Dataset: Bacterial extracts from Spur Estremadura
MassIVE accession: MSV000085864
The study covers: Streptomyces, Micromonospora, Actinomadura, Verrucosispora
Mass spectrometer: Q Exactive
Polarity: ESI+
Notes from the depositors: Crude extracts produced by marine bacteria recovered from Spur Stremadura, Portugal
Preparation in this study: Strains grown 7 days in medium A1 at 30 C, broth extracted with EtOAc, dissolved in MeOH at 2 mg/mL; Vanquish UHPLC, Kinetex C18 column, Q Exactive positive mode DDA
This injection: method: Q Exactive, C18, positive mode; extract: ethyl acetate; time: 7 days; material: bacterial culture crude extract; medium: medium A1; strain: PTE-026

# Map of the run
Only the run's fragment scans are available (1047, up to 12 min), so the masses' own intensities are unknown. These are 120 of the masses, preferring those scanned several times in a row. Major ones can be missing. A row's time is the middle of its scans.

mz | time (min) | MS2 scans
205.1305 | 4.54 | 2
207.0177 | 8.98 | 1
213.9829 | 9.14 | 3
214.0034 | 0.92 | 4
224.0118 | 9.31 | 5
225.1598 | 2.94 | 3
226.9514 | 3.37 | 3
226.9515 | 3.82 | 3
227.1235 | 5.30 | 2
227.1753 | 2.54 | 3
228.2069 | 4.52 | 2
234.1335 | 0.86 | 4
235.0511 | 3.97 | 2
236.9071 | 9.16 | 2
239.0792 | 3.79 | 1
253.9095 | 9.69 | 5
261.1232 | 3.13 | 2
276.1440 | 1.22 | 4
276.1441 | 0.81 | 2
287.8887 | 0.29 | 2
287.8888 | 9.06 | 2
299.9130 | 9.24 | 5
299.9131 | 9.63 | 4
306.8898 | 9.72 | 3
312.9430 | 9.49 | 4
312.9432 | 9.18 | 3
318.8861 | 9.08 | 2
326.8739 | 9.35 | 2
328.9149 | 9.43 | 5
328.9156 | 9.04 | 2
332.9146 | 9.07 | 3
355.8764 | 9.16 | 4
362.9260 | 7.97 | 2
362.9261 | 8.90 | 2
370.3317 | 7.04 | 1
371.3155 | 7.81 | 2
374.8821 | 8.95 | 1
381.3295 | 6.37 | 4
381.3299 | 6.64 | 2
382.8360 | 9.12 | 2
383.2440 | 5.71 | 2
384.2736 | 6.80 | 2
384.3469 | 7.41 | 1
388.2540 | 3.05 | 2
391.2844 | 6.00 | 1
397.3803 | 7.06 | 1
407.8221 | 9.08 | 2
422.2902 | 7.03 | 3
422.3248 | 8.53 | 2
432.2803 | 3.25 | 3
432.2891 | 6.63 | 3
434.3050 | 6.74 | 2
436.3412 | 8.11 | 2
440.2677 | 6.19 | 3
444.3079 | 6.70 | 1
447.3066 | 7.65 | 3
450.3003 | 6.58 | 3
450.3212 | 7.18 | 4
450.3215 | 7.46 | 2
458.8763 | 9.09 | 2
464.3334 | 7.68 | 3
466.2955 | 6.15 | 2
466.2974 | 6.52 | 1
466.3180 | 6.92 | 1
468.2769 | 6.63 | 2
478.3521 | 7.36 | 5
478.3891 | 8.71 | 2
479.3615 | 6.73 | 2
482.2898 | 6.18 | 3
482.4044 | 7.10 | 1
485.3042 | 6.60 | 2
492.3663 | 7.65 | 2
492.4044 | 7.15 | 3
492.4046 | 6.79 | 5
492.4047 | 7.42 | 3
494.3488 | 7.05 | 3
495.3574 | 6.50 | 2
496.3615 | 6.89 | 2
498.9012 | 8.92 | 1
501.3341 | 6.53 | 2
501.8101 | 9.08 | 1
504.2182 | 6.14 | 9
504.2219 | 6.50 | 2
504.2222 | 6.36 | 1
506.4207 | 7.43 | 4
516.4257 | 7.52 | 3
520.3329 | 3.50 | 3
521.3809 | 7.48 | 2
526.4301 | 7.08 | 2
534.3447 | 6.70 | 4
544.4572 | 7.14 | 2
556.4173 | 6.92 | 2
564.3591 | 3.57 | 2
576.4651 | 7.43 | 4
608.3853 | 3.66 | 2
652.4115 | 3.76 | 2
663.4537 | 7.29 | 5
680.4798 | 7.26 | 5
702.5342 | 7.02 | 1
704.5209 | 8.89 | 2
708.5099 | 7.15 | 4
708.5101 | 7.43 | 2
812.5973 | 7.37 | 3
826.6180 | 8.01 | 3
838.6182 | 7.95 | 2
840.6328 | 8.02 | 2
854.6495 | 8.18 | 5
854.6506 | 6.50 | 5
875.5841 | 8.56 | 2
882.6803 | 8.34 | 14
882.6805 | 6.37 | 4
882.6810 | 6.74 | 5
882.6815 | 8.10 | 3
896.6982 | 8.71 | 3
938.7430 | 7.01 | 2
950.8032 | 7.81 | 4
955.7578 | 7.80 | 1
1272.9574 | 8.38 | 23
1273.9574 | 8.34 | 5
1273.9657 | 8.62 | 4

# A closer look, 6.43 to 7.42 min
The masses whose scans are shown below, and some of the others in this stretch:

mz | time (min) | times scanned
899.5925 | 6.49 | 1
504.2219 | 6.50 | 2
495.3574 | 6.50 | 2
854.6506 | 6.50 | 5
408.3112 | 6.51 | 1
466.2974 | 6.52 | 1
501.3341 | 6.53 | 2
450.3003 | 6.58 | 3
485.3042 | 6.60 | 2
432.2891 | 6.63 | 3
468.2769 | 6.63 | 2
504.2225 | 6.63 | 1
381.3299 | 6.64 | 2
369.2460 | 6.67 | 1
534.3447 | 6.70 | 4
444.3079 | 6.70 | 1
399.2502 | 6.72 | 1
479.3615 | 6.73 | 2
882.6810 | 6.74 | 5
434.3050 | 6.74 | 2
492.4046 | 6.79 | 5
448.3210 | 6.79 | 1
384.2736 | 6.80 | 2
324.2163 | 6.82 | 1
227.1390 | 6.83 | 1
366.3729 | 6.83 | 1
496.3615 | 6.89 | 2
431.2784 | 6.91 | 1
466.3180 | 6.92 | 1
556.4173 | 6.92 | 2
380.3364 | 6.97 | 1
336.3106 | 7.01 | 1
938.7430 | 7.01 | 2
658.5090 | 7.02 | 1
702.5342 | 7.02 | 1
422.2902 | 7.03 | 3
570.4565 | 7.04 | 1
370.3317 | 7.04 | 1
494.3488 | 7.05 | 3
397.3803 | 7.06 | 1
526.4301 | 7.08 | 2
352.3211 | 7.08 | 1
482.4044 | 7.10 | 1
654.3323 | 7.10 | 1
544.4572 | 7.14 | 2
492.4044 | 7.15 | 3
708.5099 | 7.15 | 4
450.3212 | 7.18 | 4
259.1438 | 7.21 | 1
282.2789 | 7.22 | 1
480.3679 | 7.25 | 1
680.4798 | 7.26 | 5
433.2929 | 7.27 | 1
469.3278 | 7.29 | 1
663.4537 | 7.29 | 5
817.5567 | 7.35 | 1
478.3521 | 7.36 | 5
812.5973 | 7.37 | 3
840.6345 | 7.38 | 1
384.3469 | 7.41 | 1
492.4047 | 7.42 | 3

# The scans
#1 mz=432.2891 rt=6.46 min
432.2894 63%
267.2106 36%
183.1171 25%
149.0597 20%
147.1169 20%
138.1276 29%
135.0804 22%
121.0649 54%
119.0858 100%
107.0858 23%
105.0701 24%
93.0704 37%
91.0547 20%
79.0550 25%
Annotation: Tentative composition C29H38NO2+.
Assigned peaks: 432.2894 C29H38NO2+ (precursor) | 267.2106 C20H27+ | 183.1171 C14H15+ | 149.0597 C9H9O2+ | 147.1169 C11H15+ | 138.1276 C9H16N+ | 135.0804 C9H11O+ | 121.0649 C8H9O+ | 119.0858 C9H11+ | 107.0858 C8H11+ | 105.0701 C8H9+ | 93.0704 C7H9+ | 91.0547 C7H7+ | 79.0550 C6H7+

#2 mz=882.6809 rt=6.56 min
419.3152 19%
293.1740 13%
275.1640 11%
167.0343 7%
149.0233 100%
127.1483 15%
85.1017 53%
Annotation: By mass alone: 127.1483 C9H19+, 85.1017 C6H13+.

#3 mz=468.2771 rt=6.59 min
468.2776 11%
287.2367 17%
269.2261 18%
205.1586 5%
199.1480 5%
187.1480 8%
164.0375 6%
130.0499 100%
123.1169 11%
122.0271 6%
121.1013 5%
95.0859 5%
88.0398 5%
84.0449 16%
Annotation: Tentative composition C25H42NO5S+.
Assigned peaks: 468.2776 C25H42NO5S+ (precursor) | 287.2367 C20H31O+ | 269.2261 C20H29+ | 205.1586 C14H21O+ | 199.1480 C15H19+ | 187.1480 C14H19+ | 164.0375 C5H10NO3S+ | 130.0499 C5H8NO3+ | 123.1169 C9H15+ | 122.0271 C3H8NO2S+ | 121.1013 C9H13+ | 95.0859 C7H11+ | 88.0398 C3H6NO2+ | 84.0449 C4H6NO+
Candidates for C25H41NO5S [M+H]+, with the chance of each: 40% Cyslabdan, C=CC(C)=CCC1C2(C)CCCC(C)(C)C2CC(O)C1(O)CSCC(NC(C)=O)C(=O)O | 60% none of these

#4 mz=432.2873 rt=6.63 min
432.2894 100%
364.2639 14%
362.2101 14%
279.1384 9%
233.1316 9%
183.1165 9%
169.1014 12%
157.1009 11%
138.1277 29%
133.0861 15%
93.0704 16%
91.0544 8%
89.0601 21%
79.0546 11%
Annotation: Tentative composition C29H38NO2+. Another ion of the same compound would help confirm this.
Assigned peaks: 432.2894 C29H38NO2+ (precursor) | 364.2639 C25H34NO+ (C4H4O lost) | 362.2101 C24H28NO2+ (C5H10 lost) | 279.1384 C19H19O2+ | 233.1316 C18H17+ | 183.1165 C14H15+ | 169.1014 C13H13+ | 157.1009 C12H13+ | 138.1277 C9H16N+ | 93.0704 C7H9+ | 91.0544 C7H7+ | 79.0546 C6H7+

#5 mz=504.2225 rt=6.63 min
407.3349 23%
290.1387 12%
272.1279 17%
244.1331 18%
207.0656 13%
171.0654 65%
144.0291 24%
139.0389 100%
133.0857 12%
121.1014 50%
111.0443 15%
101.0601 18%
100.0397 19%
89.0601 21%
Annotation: Tentative composition C26H34NO9+.
Assigned peaks: 290.1387 C16H20NO4+ | 272.1279 C16H18NO3+ | 244.1331 C15H18NO2+ | 207.0656 C11H11O4+ | 171.0654 C8H11O4+ | 144.0291 C5H6NO4+ | 139.0389 C7H7O3+ | 133.0857 C6H13O3+ | 121.1014 C9H13+ | 111.0443 C6H7O2+ | 101.0601 C5H9O2+ | 100.0397 C4H6NO2+ | 89.0601 C4H9O2+
Candidates for C26H33NO9 [M+H]+, with the chance of each: 17% Antibiotic BU-2313 B, COC(=O)C1C(C)OC2(C)CC(=O)C3OC12OC(C(C)C=C(C)C=CC(O)=C1C(=O)CNC1=O)C3C | 15% COC(=O)C1C(C)OC2C(C)C(=O)C3OC21OC(C(C)C=C(C)C=CC(O)=C1C(=O)CNC1=O)C3C | 5% COC(=O)C(C)C1OC12CC(=O)C1OC2(C)OC(C(C)C=C(C)C=CC(=O)C2=C(O)NCC2=O)C1C | 63% none of these

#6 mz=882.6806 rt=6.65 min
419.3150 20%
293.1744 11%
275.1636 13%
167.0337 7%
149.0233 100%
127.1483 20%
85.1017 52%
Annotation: By mass alone: 127.1483 C9H19+, 85.1017 C6H13+.

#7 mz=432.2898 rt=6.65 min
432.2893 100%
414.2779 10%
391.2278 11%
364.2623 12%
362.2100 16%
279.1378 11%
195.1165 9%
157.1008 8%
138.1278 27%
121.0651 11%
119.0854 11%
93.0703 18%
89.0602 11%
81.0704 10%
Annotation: Tentative composition C29H38NO2+.
Assigned peaks: 432.2893 C29H38NO2+ (precursor) | 414.2779 C29H36NO+ (H2O lost) | 364.2623 C25H34NO+ (C4H4O lost) | 362.2100 C24H28NO2+ (C5H10 lost) | 279.1378 C19H19O2+ | 195.1165 C15H15+ | 157.1008 C12H13+ | 138.1278 C9H16N+ | 121.0651 C8H9O+ | 119.0854 C9H11+ | 93.0703 C7H9+ | 81.0704 C6H9+

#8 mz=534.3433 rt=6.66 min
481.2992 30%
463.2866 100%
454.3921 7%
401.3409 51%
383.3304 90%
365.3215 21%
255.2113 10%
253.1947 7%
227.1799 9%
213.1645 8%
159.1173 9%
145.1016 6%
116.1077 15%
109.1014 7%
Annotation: C27H52NO7S+; most likely C27H48O7S as [M+NH4]+. No structure assigned.
Assigned peaks: 481.2992 C27H45O5S+ (2 H2O + NH3 lost) | 463.2866 C27H43O4S+ | 454.3921 C27H52NO4+ (SO3 lost) | 365.3215 C24H45S+ | 255.2113 C19H27+ | 253.1947 C19H25+ | 227.1799 C17H23+ | 213.1645 C16H21+ | 159.1173 C12H15+ | 145.1016 C11H13+ | 109.1014 C8H13+

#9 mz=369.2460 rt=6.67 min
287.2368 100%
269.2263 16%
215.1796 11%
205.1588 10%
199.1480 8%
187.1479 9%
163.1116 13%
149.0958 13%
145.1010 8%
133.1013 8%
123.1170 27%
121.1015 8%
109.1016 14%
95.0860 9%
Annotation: Candidate ion formulas, none certain: C21H37O3S+ 0.26; C24H33O3+ 0.11.

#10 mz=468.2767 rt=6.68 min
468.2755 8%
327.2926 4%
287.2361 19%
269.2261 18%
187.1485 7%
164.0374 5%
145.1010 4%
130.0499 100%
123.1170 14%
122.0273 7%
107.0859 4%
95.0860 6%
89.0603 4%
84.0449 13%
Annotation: Tentative composition C25H42NO5S+.
Assigned peaks: 468.2755 C25H42NO5S+ (precursor) | 327.2926 C20H39O3+ | 287.2361 C20H31O+ | 269.2261 C20H29+ | 187.1485 C14H19+ | 164.0374 C5H10NO3S+ | 130.0499 C5H8NO3+ | 123.1170 C9H15+ | 122.0273 C3H8NO2S+ | 95.0860 C7H11+ | 84.0449 C4H6NO+
Candidates for C25H41NO5S [M+H]+, with the chance of each: 40% Cyslabdan, C=CC(C)=CCC1C2(C)CCCC(C)(C)C2CC(O)C1(O)CSCC(NC(C)=O)C(=O)O | 60% none of these

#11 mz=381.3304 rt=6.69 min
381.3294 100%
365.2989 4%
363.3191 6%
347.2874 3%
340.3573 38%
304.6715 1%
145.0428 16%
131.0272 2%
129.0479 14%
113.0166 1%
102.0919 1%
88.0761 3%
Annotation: Mass differences fit H2O to 363.3191. By mass alone: 88.0761 C4H10NO+.

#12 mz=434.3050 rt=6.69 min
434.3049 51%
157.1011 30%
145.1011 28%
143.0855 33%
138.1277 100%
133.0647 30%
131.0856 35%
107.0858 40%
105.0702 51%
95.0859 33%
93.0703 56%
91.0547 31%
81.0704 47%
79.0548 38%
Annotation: Tentative composition C29H40NO2+.
Assigned peaks: 434.3049 C29H40NO2+ (precursor) | 157.1011 C12H13+ | 145.1011 C11H13+ | 143.0855 C11H11+ | 138.1277 C9H16N+ | 133.0647 C9H9O+ | 131.0856 C10H11+ | 107.0858 C8H11+ | 105.0702 C8H9+ | 95.0859 C7H11+ | 93.0703 C7H9+ | 91.0547 C7H7+ | 81.0704 C6H9+ | 79.0548 C6H7+

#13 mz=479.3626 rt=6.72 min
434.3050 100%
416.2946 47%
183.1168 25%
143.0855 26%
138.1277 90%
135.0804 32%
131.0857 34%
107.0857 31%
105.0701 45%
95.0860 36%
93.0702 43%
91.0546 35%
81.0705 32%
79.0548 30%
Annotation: Candidate ion formulas, none certain: C31H47N2O2+ 0.18. Mass differences fit C2H7N to 434.3050.

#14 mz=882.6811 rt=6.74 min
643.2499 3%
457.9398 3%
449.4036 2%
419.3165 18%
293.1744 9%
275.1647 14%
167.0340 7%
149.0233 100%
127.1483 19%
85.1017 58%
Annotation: By mass alone: 127.1483 C9H19+, 85.1017 C6H13+.

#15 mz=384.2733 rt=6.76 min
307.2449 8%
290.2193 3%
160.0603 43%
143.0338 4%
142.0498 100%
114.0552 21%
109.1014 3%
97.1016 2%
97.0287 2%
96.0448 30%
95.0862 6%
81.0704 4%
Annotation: C21H38NO5+; most likely C21H37NO5 as [M+H]+. No structure assigned.
Assigned peaks: 160.0603 C6H10NO4+ | 143.0338 C6H7O4+ | 142.0498 C6H8NO3+ | 114.0552 C5H8NO2+ | 96.0448 C5H6NO+ | 95.0862 C7H11+ | 81.0704 C6H9+

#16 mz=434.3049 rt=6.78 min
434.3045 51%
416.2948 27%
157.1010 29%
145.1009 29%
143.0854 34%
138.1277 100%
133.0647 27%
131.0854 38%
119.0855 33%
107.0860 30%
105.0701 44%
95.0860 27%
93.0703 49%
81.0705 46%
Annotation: Tentative composition C29H40NO2+.
Assigned peaks: 434.3045 C29H40NO2+ (precursor) | 416.2948 C29H38NO+ (H2O lost) | 157.1010 C12H13+ | 145.1009 C11H13+ | 143.0854 C11H11+ | 138.1277 C9H16N+ | 133.0647 C9H9O+ | 131.0854 C10H11+ | 119.0855 C9H11+ | 107.0860 C8H11+ | 105.0701 C8H9+ | 95.0860 C7H11+ | 93.0703 C7H9+ | 81.0705 C6H9+

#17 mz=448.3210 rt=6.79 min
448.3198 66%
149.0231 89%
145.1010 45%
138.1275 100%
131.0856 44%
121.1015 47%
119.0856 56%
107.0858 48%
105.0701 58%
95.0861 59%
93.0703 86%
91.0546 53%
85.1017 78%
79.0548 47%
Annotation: Tentative composition C30H42NO2+.
Assigned peaks: 448.3198 C30H42NO2+ (precursor) | 145.1010 C11H13+ | 138.1275 C9H16N+ | 131.0856 C10H11+ | 121.1015 C9H13+ | 119.0856 C9H11+ | 107.0858 C8H11+ | 105.0701 C8H9+ | 95.0861 C7H11+ | 93.0703 C7H9+ | 91.0546 C7H7+ | 85.1017 C6H13+ | 79.0548 C6H7+

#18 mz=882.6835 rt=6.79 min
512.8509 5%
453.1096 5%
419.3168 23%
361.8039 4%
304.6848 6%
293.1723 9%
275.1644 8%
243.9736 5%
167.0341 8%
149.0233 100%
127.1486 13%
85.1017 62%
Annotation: By mass alone: 127.1486 C9H19+, 85.1017 C6H13+.

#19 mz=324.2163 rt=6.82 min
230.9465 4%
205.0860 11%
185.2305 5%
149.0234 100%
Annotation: The ion is C18H30NO4+.
Assigned peaks: 149.0234 C8H5O3+

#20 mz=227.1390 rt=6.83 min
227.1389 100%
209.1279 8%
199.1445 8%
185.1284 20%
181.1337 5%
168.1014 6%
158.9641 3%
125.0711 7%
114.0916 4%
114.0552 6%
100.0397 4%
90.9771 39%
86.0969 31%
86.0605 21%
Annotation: The ion is C11H19N2O3+.
Assigned peaks: 227.1389 C11H19N2O3+ (precursor) | 209.1279 C11H17N2O2+ (H2O lost) | 199.1445 C10H19N2O2+ (CO lost) | 185.1284 C9H17N2O2+ (C2H2O lost) | 181.1337 C10H17N2O+ (CH2O2 lost) | 168.1014 C9H14NO2+ (C2H5NO lost) | 125.0711 C6H9N2O+ | 114.0916 C6H12NO+ | 114.0552 C5H8NO2+ | 100.0397 C4H6NO2+ | 86.0969 C5H12N+ | 86.0605 C4H8NO+

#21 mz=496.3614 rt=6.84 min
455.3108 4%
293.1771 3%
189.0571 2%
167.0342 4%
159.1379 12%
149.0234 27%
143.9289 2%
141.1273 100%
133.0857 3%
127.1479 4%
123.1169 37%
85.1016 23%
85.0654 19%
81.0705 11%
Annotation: Tentative composition C28H50NO6+.
Assigned peaks: 159.1379 C9H19O2+ | 149.0234 C8H5O3+ | 141.1273 C9H17O+ | 127.1479 C9H19+ | 123.1169 C9H15+ | 85.1016 C6H13+ | 85.0654 C5H9O+ | 81.0705 C6H9+

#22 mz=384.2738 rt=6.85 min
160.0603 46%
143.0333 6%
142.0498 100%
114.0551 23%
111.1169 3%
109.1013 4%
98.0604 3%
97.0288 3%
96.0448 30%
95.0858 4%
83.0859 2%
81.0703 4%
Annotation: C21H38NO5+; most likely C21H37NO5 as [M+H]+. No structure assigned.
Assigned peaks: 160.0603 C6H10NO4+ | 143.0333 C6H7O4+ | 142.0498 C6H8NO3+ | 114.0551 C5H8NO2+ | 96.0448 C5H6NO+ | 95.0858 C7H11+

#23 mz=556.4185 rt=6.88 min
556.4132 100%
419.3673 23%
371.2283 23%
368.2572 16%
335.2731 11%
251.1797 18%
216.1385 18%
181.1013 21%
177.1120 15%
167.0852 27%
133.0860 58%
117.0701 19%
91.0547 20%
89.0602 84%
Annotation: By mass alone: 89.0602 C4H9O2+.

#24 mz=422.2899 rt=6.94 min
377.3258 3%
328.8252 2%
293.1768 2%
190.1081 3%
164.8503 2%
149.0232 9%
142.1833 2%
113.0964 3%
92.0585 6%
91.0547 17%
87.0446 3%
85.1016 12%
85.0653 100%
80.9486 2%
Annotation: Tentative composition C24H40NO5+.
Assigned peaks: 149.0232 C8H5O3+ | 91.0547 C7H7+ | 85.1016 C6H13+ | 85.0653 C5H9O+

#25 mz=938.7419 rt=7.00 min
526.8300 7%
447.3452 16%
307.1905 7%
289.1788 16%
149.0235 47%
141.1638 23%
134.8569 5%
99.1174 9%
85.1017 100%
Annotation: Tentative composition C58H100NO8+. Another ion of the same compound would help confirm this.
Assigned peaks: 447.3452 C28H47O4+ | 307.1905 C18H27O4+ | 289.1788 C18H25O3+ | 149.0235 C8H5O3+ | 141.1638 C10H21+ | 99.1174 C7H15+ | 85.1017 C6H13+

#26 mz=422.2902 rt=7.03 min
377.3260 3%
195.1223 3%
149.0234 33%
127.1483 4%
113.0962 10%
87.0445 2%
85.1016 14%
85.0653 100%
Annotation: C24H40NO5+; most likely C24H36O5 as [M+NH4]+. No structure assigned.
Assigned peaks: 149.0234 C8H5O3+ | 113.0962 C7H13O+ | 85.1016 C6H13+ | 85.0653 C5H9O+

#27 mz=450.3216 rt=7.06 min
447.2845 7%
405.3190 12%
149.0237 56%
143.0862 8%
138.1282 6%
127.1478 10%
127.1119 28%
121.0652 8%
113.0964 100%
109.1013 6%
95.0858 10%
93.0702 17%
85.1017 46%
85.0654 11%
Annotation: C26H44NO5+; most likely C26H40O5 as [M+NH4]+. No structure assigned. Class: Benzene and substituted derivatives.
Assigned peaks: 149.0237 C8H5O3+ | 143.0862 C11H11+ | 127.1478 C9H19+ | 127.1119 C8H15O+ | 121.0652 C8H9O+ | 113.0964 C7H13O+ | 109.1013 C8H13+ | 95.0858 C7H11+ | 93.0702 C7H9+ | 85.1017 C6H13+ | 85.0654 C5H9O+

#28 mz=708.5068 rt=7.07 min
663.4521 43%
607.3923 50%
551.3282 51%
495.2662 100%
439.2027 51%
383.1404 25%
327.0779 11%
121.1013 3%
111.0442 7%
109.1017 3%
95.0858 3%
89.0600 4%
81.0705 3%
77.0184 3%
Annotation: Candidate ion formulas, none certain: C40H70NO9+ 0.40. Mass differences fit C2H7N to 663.4521.

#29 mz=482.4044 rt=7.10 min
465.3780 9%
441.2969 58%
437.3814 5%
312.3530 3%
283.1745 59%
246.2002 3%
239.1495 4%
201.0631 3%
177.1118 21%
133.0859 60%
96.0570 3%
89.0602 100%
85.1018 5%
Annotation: C25H56NO7+; most likely C25H52O7 as [M+NH4]+. No structure assigned.
Assigned peaks: 465.3780 C25H53O7+ (NH3 lost) | 283.1745 C12H27O7+ | 85.1018 C6H13+
Candidates for C25H52O7 [M+NH4]+, with the chance of each: 22% CCCCCCCCCCCCCOCCOCCOCCOCCOCCOCCO | 6% CCCCCCCCCCCC(C)OCCOCCOCCOCCOCCOCCO (in silico) | 72% none of these

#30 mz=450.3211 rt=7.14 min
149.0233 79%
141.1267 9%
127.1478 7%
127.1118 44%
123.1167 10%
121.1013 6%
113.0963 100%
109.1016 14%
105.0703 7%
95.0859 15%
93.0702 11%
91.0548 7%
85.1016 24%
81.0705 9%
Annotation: C26H44NO5+; most likely C26H40O5 as [M+NH4]+. No structure assigned.
Assigned peaks: 149.0233 C8H5O3+ | 141.1267 C9H17O+ | 127.1478 C9H19+ | 127.1118 C8H15O+ | 123.1167 C9H15+ | 121.1013 C9H13+ | 113.0963 C7H13O+ | 109.1016 C8H13+ | 105.0703 C8H9+ | 95.0859 C7H11+ | 93.0702 C7H9+ | 91.0548 C7H7+ | 85.1016 C6H13+ | 81.0705 C6H9+

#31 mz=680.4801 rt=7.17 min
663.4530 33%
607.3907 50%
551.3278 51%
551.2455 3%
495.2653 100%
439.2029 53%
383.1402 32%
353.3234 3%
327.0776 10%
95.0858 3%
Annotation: Likely Tris(2,4-di-tert-butylphenyl)phosphate, CC(C)(C)c1ccc(OP(=O)(Oc2ccc(C(C)(C)C)cc2C(C)(C)C)Oc2ccc(C(C)(C)C)cc2C(C)(C)C)c(C(C)(C)C)c1 (C42H63O4P, [M+NH4]+).
Assigned peaks: 663.4530 C42H64O4P+ (NH3 lost) | 607.3907 C38H56O4P+ (C4H11N lost) | 551.3278 C34H48O4P+ | 495.2653 C30H40O4P+ | 439.2029 C26H32O4P+ | 383.1402 C22H24O4P+
Candidates for C42H63O4P [M+NH4]+, with the chance of each: 75% Tris(2,4-di-tert-butylphenyl)phosphate, CC(C)(C)c1ccc(OP(=O)(Oc2ccc(C(C)(C)C)cc2C(C)(C)C)Oc2ccc(C(C)(C)C)cc2C(C)(C)C)c(C(C)(C)C)c1 | 25% none of these

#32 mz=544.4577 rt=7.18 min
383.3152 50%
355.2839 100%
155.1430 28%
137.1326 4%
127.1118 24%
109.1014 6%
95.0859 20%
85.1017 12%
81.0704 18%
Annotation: C31H62NO6+; most likely C31H58O6 as [M+NH4]+. No structure assigned.
Assigned peaks: 383.3152 C23H43O4+ | 355.2839 C21H39O4+ | 155.1430 C10H19O+ | 137.1326 C10H17+ | 127.1118 C8H15O+ | 109.1014 C8H13+ | 95.0859 C7H11+ | 85.1017 C6H13+ | 81.0704 C6H9+

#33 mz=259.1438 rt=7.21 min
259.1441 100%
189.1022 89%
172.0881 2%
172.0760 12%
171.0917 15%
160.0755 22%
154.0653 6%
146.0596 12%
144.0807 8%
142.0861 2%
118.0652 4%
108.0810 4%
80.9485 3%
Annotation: C15H19N2O2+; most likely C15H18N2O2 as [M+H]+. No structure assigned.
Assigned peaks: 259.1441 C15H19N2O2+ (precursor) | 189.1022 C11H13N2O+ (C4H6O lost) | 172.0760 C11H10NO+ (C4H9NO lost) | 171.0917 C11H11N2+ (C4H8O2 lost) | 160.0755 C10H10NO+ (C5H9NO lost) | 154.0653 C11H8N+ | 146.0596 C9H8NO+ | 144.0807 C10H10N+ | 118.0652 C8H8N+ | 108.0810 C7H10N+
Candidates for C15H18N2O2 [M+H]+, with the chance of each: 5% CC(C)C(=O)N1CCC2(C1)C(=O)Nc1ccccc12 | 5% CC(C)C(=O)N1CCN2C(=O)c3ccccc3C2C1 | 4% 1'-butanoylspiro[1H-indole-3,3'-pyrrolidine]-2-one, CCCC(=O)N1CCC2(C1)C(=O)Nc1ccccc12 | 86% none of these

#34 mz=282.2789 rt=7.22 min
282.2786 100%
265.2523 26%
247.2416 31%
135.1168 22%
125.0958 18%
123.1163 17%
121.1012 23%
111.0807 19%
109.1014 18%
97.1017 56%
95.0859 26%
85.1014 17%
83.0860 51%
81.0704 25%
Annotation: The ion is C18H36NO+. Class: Fatty Acyls. Possibly formed in the source.
Assigned peaks: 282.2786 C18H36NO+ (precursor) | 265.2523 C18H33O+ (NH3 lost) | 247.2416 C18H31+ (H2O + NH3 lost) | 135.1168 C10H15+ | 125.0958 C8H13O+ | 123.1163 C9H15+ | 121.1012 C9H13+ | 111.0807 C7H11O+ | 109.1014 C8H13+ | 97.1017 C7H13+ | 95.0859 C7H11+ | 85.1014 C6H13+ | 83.0860 C6H11+ | 81.0704 C6H9+

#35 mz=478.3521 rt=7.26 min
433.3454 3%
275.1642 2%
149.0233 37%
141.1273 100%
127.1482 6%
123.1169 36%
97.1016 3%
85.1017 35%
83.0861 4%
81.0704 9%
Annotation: Tentative composition C28H48NO5+.
Assigned peaks: 149.0233 C8H5O3+ | 141.1273 C9H17O+ | 127.1482 C9H19+ | 123.1169 C9H15+ | 85.1017 C6H13+ | 81.0704 C6H9+

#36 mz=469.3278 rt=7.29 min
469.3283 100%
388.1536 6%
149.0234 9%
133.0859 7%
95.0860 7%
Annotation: The ion is C28H46NaO4+. Class: Benzene and substituted derivatives. This scan alone may not settle the call.
Assigned peaks: 469.3283 C28H46NaO4+ (precursor) | 149.0234 C8H5O3+ | 95.0860 C7H11+
Candidates for C28H46O4 [M+Na]+, with the chance of each: 28% Didecyl phthalate, CCCCCCCCCCOC(=O)c1ccccc1C(=O)OCCCCCCCCCC | 8% bis(3-ethyl-2-methylheptan-2-yl) benzene-1,2-dicarboxylate, CCCCC(CC)C(C)(C)OC(=O)c1ccccc1C(=O)OC(C)(C)C(CC)CCCC | 4% bis(2-propylheptyl) benzene-1,2-dicarboxylate, CCCCCC(CCC)COC(=O)c1ccccc1C(=O)OCC(CCC)CCCCC | 4% didecan-2-yl benzene-1,2-dicarboxylate, CCCCCCCCC(C)OC(=O)c1ccccc1C(=O)OC(C)CCCCCCCC | 56% none of these

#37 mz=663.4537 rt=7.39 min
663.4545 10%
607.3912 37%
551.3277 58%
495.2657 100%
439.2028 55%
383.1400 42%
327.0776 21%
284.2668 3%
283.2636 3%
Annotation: This mass peaks at the same time as that of scan 31, and the two masses fit one molecule, C42H63O4P, as [M+NH4]+ there and [M+H]+ here. [M+H]+ of Tris(2,4-di-tert-butylphenyl)phosphate (C42H63O4P); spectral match. CC(C)(C)c1ccc(OP(=O)(Oc2ccc(C(C)(C)C)cc2C(C)(C)C)Oc2ccc(C(C)(C)C)cc2C(C)(C)C)c(C(C)(C)C)c1.
Assigned peaks: 663.4545 C42H64O4P+ (precursor) | 607.3912 C38H56O4P+ (C4H8 lost) | 551.3277 C34H48O4P+ | 495.2657 C30H40O4P+ | 439.2028 C26H32O4P+ | 383.1400 C22H24O4P+

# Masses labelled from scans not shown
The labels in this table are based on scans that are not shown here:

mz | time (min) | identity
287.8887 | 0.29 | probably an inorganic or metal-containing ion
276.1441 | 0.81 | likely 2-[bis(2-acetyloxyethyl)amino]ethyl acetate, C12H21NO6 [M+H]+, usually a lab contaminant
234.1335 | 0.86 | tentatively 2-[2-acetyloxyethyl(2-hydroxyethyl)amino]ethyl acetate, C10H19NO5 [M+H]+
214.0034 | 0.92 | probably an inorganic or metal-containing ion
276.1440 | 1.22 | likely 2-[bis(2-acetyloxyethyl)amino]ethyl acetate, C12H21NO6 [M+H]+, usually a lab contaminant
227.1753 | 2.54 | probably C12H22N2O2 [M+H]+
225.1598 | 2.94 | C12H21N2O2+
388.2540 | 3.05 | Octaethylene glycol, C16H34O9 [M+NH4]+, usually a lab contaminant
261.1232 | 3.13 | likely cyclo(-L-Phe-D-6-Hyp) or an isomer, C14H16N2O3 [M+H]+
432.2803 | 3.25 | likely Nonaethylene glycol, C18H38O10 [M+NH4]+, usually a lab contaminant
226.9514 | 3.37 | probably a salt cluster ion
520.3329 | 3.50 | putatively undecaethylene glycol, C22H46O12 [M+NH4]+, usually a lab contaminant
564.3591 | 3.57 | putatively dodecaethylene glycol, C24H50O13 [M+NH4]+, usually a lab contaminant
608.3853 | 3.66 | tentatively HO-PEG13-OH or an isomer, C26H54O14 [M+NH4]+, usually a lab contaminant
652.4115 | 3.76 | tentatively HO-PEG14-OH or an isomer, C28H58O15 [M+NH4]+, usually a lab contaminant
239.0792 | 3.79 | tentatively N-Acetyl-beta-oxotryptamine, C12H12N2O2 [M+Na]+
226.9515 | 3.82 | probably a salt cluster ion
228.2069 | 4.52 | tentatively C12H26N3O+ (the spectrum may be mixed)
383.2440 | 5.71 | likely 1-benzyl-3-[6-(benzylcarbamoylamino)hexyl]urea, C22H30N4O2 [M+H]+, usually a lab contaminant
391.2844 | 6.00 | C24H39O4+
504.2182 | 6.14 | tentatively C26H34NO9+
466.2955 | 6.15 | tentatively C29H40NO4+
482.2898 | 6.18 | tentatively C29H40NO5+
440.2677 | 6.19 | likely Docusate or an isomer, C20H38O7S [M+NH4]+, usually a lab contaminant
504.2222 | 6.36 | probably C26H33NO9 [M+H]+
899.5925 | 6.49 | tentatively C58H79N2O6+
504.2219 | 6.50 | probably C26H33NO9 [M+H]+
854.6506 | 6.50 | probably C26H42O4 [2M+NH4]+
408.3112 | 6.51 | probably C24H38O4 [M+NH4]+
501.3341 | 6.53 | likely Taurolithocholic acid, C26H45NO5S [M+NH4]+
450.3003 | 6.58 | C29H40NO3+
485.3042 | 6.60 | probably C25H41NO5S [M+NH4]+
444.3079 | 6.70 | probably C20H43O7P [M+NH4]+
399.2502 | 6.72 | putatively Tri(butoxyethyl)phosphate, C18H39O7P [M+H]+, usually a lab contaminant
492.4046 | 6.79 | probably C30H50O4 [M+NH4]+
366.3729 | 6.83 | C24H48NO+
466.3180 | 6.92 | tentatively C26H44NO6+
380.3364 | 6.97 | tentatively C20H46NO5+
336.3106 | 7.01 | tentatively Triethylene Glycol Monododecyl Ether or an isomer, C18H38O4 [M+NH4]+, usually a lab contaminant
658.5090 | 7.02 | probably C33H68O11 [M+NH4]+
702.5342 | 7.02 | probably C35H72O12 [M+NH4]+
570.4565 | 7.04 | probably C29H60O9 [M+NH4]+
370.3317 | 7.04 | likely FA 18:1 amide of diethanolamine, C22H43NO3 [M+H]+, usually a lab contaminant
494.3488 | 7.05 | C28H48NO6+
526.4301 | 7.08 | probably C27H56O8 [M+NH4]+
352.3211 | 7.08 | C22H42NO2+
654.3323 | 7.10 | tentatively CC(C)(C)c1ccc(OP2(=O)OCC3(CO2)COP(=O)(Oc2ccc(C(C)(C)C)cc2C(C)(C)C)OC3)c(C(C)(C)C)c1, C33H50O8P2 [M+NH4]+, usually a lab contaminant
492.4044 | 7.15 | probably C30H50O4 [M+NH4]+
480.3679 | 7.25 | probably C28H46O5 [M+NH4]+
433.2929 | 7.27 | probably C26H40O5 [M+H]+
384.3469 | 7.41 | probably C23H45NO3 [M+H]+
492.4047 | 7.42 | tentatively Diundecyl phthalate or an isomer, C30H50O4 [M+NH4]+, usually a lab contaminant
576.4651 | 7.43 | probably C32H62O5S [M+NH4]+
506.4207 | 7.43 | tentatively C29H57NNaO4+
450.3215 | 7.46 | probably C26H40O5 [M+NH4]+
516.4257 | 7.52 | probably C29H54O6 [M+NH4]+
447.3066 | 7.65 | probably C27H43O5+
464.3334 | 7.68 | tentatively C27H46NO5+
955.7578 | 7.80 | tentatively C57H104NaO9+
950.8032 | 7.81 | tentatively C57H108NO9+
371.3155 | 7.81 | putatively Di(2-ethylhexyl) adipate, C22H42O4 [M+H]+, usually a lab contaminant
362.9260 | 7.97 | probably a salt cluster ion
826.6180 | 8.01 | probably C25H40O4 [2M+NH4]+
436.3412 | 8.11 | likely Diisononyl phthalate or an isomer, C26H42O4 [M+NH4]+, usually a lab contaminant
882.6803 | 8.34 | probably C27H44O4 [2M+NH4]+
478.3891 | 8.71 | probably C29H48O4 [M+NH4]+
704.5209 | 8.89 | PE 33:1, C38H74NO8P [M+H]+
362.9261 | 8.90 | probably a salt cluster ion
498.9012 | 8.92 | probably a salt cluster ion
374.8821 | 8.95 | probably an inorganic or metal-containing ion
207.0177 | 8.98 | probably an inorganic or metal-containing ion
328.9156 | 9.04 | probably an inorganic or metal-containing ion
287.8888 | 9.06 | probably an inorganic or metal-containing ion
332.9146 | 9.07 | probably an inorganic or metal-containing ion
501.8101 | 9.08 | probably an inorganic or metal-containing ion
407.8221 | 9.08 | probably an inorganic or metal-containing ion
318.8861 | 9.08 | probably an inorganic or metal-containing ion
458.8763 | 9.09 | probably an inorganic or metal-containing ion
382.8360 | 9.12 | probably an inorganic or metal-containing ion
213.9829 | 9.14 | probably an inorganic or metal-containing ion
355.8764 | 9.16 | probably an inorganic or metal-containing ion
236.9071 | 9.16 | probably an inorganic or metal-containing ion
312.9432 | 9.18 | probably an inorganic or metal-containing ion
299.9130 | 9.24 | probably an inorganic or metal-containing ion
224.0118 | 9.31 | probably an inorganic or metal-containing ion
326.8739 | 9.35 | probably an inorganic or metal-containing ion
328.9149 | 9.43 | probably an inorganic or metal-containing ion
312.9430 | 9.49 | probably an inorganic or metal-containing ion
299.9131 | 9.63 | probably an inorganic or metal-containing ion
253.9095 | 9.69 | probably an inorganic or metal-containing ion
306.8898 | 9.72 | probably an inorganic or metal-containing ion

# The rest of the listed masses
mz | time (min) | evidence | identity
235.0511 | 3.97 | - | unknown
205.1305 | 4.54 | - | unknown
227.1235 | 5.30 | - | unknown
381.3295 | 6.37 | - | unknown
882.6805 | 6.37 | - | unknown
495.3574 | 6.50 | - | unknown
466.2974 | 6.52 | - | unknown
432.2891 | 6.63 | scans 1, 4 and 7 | tentatively C29H38NO2+
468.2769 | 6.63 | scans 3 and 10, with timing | probably [M+H]+ of the molecule that gives 485.3042 (C25H41NO5S)
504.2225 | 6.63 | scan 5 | tentatively C26H34NO9+
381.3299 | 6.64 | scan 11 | unknown
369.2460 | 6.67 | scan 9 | unknown
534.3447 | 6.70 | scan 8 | probably C27H48O7S [M+NH4]+
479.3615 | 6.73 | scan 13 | unknown
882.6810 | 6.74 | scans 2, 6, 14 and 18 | unknown
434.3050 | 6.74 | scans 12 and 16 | tentatively C29H40NO2+
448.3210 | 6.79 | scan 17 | tentatively C30H42NO2+
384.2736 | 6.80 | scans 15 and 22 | probably C21H37NO5 [M+H]+
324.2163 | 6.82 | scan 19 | C18H30NO4+
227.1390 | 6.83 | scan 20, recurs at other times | C11H19N2O3+ (perhaps background, or a peak's tail)
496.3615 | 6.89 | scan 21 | tentatively C28H50NO6+
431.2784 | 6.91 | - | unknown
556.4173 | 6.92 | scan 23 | unknown
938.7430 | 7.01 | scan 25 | tentatively C58H100NO8+
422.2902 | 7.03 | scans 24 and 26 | probably C24H36O5 [M+NH4]+
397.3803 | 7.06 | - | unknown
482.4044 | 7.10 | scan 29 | probably C25H52O7 [M+NH4]+
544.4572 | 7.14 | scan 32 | probably C31H58O6 [M+NH4]+
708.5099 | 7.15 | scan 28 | unknown
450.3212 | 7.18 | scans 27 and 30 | probably C26H40O5 [M+NH4]+
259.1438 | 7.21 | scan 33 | probably C15H18N2O2 [M+H]+
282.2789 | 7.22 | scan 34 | C18H36NO+
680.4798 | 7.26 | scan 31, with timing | probably [M+NH4]+ of the molecule that gives 663.4537 (putatively Tris(2,4-di-tert-butylphenyl)phosphate), usually a lab contaminant
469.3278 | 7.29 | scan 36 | probably C28H46NaO4+
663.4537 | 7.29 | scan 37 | putatively Tris(2,4-di-tert-butylphenyl)phosphate, C42H63O4P [M+H]+, usually a lab contaminant
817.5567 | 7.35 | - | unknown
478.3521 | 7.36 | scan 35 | tentatively C28H48NO5+
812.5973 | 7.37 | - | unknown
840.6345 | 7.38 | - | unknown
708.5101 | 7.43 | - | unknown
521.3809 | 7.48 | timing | probably [M+Na]+ of the molecule that gives 516.4257 (C29H54O6)
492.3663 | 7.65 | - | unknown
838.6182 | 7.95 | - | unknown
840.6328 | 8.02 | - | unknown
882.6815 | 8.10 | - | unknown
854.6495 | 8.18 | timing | probably [2M+NH4]+ of the molecule that gives 436.3412 (likely Diisononyl phthalate or an isomer), usually a lab contaminant
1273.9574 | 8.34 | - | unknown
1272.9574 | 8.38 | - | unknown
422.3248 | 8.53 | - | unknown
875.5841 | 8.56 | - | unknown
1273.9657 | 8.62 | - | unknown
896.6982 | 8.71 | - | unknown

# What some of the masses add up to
- At 6.60 min, 2 masses probably come from one molecule, C25H41NO5S: 485.3042 [M+NH4]+ and 468.2769 [M+H]+.
- At 7.29 min, 2 masses probably come from one molecule, putatively Tris(2,4-di-tert-butylphenyl)phosphate (C42H63O4P), usually a lab contaminant: 663.4537 [M+H]+ and 680.4798 [M+NH4]+.
- At 7.52 min, 2 masses probably come from one molecule, C29H54O6: 516.4257 [M+NH4]+ and 521.3809 [M+Na]+.
- At 8.11 min, 2 masses probably come from one molecule, likely Diisononyl phthalate or an isomer (C26H42O4), usually a lab contaminant: 436.3412 [M+NH4]+ and 854.6495 [2M+NH4]+.